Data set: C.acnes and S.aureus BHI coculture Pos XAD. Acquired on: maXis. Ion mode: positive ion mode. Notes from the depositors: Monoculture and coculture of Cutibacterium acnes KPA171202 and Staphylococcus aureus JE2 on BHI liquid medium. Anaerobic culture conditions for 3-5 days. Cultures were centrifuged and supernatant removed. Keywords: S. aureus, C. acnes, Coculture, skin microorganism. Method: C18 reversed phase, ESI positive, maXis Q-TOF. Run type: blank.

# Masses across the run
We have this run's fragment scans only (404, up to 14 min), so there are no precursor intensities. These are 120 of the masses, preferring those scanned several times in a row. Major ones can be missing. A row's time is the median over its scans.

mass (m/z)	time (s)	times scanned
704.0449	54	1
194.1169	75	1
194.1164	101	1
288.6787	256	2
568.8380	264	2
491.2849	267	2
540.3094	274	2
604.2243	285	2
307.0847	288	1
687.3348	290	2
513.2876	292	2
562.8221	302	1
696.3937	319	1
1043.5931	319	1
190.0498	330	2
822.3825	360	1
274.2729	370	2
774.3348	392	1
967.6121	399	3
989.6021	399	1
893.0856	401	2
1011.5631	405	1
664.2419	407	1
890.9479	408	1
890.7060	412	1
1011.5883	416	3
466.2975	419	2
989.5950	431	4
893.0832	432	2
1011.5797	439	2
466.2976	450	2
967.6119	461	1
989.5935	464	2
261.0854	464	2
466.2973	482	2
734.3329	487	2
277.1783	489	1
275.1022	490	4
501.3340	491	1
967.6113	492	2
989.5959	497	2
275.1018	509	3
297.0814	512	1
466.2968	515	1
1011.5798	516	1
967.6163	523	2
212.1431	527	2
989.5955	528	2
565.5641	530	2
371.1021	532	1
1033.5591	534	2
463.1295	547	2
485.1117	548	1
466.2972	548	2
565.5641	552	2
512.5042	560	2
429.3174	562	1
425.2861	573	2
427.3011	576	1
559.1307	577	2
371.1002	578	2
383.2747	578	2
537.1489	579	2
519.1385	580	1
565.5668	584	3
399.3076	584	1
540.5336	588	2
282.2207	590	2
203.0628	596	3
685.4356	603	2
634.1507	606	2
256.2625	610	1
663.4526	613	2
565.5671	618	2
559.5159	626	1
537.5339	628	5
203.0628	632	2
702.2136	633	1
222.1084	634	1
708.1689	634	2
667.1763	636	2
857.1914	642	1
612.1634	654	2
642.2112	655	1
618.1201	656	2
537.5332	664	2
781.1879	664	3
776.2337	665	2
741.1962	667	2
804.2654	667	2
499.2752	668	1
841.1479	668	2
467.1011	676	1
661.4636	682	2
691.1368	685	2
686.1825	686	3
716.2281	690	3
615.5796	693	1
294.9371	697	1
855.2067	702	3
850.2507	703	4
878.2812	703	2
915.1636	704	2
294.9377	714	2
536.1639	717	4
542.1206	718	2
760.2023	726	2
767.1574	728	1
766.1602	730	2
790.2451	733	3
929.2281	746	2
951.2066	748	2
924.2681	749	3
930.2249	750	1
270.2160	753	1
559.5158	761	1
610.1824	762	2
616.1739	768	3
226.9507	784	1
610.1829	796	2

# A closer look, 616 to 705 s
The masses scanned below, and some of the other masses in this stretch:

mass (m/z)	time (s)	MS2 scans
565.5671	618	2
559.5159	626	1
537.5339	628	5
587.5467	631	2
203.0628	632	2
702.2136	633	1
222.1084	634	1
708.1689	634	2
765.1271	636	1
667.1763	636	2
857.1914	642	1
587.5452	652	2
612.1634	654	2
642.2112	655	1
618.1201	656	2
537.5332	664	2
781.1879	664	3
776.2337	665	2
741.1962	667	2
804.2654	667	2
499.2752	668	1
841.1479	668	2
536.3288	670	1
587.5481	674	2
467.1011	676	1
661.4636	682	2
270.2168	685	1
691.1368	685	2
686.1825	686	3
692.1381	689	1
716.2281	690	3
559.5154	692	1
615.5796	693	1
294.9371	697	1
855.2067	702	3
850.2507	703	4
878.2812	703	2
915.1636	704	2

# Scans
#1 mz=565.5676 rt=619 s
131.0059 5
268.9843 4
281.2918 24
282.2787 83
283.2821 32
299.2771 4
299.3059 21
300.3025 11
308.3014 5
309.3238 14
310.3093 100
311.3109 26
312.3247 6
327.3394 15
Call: [M+H]+ of C36H72N2O2; probably N-[2-(hexadecanoylamino)ethyl]octadecanamide, CCCCCCCCCCCCCCCCCC(=O)NCCNC(=O)CCCCCCCCCCCCCCC or a near isomer. Class: Fatty Acyls. This scan alone may not settle the call.
Peak formulas, by exact mass:
  312.3247 = C20H42NO+
  310.3093 = C20H40NO+
  299.3059 = C18H39N2O+
  282.2787 = C18H36NO+

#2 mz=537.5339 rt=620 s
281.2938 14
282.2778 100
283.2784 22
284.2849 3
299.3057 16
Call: Tentatively N-[2-(hexadecanoylamino)ethyl]hexadecanamide, CCCCCCCCCCCCCCCC(=O)NCCNC(=O)CCCCCCCCCCCCCCC or a related isomer (C34H68N2O2, [M+H]+). This scan alone may not settle the call.
Peak formulas, by exact mass:
  299.3057 = C18H39N2O+
  282.2778 = C18H36NO+
  281.2938 = C18H37N2+

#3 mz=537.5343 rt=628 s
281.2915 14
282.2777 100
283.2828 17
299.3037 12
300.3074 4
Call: Tentatively N-[2-(hexadecanoylamino)ethyl]hexadecanamide, CCCCCCCCCCCCCCCC(=O)NCCNC(=O)CCCCCCCCCCCCCCC or a related isomer (C34H68N2O2, [M+H]+). Class: Fatty Acyls.
Peak formulas, by exact mass:
  299.3037 = C18H39N2O+
  282.2777 = C18H36NO+

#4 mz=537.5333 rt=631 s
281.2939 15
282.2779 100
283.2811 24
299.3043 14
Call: Tentatively N-[2-(hexadecanoylamino)ethyl]hexadecanamide, CCCCCCCCCCCCCCCC(=O)NCCNC(=O)CCCCCCCCCCCCCCC or a related isomer (C34H68N2O2, [M+H]+). Class: Fatty Acyls.
Peak formulas, by exact mass:
  299.3043 = C18H39N2O+
  282.2779 = C18H36NO+
  281.2939 = C18H37N2+

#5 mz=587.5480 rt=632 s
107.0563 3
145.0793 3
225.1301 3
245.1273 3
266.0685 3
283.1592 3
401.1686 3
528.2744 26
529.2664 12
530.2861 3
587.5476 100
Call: Best ion formula, uncertain: C36H72N2NaO2+. This ion alone may not settle the call.

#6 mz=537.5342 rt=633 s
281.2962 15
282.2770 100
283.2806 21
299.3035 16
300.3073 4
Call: Tentatively N-[2-(hexadecanoylamino)ethyl]hexadecanamide, CCCCCCCCCCCCCCCC(=O)NCCNC(=O)CCCCCCCCCCCCCCC or a related isomer (C34H68N2O2, [M+H]+). Class: Fatty Acyls.
Peak formulas, by exact mass:
  299.3035 = C18H39N2O+
  282.2770 = C18H36NO+
  281.2962 = C18H37N2+

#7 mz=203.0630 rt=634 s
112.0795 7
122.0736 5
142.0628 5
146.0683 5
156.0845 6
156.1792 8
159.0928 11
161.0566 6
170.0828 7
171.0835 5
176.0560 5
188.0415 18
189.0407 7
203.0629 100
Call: Ion formula C11H11N2S+; adduct and structure open. This scan alone may not settle the call.

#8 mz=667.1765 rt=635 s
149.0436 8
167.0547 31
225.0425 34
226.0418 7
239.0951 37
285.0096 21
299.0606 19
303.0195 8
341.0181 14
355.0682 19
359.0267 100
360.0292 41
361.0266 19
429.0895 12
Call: Reads as siloxane background ion.

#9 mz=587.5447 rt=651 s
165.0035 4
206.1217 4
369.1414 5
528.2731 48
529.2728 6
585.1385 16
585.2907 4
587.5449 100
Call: Best ion formula, uncertain: C36H72N2NaO2+. This ion alone may not settle the call.

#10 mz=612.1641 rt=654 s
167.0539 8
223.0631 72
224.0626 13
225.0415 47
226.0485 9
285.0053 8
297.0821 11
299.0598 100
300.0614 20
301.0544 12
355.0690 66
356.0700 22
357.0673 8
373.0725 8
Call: Reads as siloxane background ion.

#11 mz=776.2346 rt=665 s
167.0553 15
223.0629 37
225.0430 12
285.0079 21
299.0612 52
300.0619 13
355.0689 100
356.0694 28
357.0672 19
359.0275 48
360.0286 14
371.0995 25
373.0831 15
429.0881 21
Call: Reads as siloxane background ion.

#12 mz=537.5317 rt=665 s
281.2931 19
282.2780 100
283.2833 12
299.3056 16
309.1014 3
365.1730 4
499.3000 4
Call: Tentatively N-[2-(hexadecanoylamino)ethyl]hexadecanamide, CCCCCCCCCCCCCCCC(=O)NCCNC(=O)CCCCCCCCCCCCCCC or a related isomer (C34H68N2O2, [M+H]+). Class: Fatty Acyls.
Peak formulas, by exact mass:
  299.3056 = C18H39N2O+
  282.2780 = C18H36NO+
  281.2931 = C18H37N2+

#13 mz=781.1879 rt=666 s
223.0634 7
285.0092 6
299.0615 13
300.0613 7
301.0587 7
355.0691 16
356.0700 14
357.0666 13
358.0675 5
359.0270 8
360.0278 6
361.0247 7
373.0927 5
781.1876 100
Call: Reads as siloxane background ion. This scan alone may not settle the call.

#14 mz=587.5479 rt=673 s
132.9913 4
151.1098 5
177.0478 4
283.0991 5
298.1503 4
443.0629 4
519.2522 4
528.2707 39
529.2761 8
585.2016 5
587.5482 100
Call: Best ion formula, uncertain: C36H72N2NaO2+. This ion alone may not settle the call.

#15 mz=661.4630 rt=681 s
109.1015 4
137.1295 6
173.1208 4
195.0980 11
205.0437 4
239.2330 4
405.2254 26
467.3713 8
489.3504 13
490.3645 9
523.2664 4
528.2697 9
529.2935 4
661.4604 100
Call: Best ion formula, uncertain: C37H66NaO8+.
Peak formulas, by exact mass:
  661.4604 = C37H66NaO8+ (precursor)
  405.2254 = C21H34NaO6+
  195.0980 = C9H16NaO3+
  109.1015 = C8H13+

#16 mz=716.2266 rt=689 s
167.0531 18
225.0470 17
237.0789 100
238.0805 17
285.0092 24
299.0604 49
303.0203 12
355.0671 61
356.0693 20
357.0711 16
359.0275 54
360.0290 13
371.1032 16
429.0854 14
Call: Reads as siloxane background ion.

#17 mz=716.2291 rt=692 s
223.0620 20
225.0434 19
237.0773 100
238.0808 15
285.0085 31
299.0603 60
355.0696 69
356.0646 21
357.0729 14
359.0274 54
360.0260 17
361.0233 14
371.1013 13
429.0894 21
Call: Reads as siloxane background ion.

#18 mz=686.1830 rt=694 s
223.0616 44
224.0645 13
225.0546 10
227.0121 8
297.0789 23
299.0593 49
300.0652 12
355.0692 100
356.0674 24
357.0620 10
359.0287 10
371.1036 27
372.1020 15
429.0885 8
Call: Reads as siloxane background ion.

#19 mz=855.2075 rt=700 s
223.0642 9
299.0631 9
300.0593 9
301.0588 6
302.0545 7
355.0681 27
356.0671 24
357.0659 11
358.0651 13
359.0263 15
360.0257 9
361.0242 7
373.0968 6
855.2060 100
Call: Reads as siloxane background ion.

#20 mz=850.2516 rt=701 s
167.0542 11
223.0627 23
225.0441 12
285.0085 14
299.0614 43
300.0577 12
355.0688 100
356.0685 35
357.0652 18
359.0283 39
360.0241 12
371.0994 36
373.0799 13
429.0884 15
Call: Reads as siloxane background ion.

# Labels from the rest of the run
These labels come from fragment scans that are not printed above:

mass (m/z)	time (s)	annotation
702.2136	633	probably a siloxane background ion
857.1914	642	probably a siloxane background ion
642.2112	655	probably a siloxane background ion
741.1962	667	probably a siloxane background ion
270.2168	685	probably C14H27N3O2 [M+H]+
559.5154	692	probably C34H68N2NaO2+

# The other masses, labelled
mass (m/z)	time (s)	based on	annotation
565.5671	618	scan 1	likely N-[2-(hexadecanoylamino)ethyl]octadecanamide or an isomer, C36H72N2O2 [M+H]+, usually a lab contaminant
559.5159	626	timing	probably [M+Na]+ of the molecule that gives 537.5339 (tentatively N-[2-(hexadecanoylamino)ethyl]hexadecanamide or an isomer), usually a lab contaminant
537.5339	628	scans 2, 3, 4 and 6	tentatively N-[2-(hexadecanoylamino)ethyl]hexadecanamide or an isomer, C34H68N2O2 [M+H]+, usually a lab contaminant
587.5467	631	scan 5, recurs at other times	tentatively C36H72N2NaO2+ (perhaps background, or a peak's tail)
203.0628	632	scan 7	probably C11H11N2S+
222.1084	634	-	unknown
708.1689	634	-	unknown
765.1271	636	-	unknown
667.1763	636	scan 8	probably a siloxane background ion
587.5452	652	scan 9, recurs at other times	tentatively C36H72N2NaO2+ (perhaps background, or a peak's tail)
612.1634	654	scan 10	probably a siloxane background ion
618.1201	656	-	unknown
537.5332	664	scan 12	tentatively N-[2-(hexadecanoylamino)ethyl]hexadecanamide or an isomer, C34H68N2O2 [M+H]+, usually a lab contaminant
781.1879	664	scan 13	probably a siloxane background ion
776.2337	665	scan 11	probably a siloxane background ion
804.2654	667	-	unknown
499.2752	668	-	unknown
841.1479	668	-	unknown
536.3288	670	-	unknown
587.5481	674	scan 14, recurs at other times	tentatively C36H72N2NaO2+ (perhaps background, or a peak's tail)
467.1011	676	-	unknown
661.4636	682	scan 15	tentatively C37H66NaO8+
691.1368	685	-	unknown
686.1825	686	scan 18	probably a siloxane background ion
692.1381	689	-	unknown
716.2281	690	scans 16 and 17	probably a siloxane background ion
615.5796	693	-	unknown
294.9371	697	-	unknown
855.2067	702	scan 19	probably a siloxane background ion
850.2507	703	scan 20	probably a siloxane background ion
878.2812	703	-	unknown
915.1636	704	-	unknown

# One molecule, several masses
- At 628 s, 2 masses probably come from one molecule, tentatively N-[2-(hexadecanoylamino)ethyl]hexadecanamide or an isomer (C34H68N2O2), usually a lab contaminant: 537.5339 [M+H]+ and 559.5159 [M+Na]+.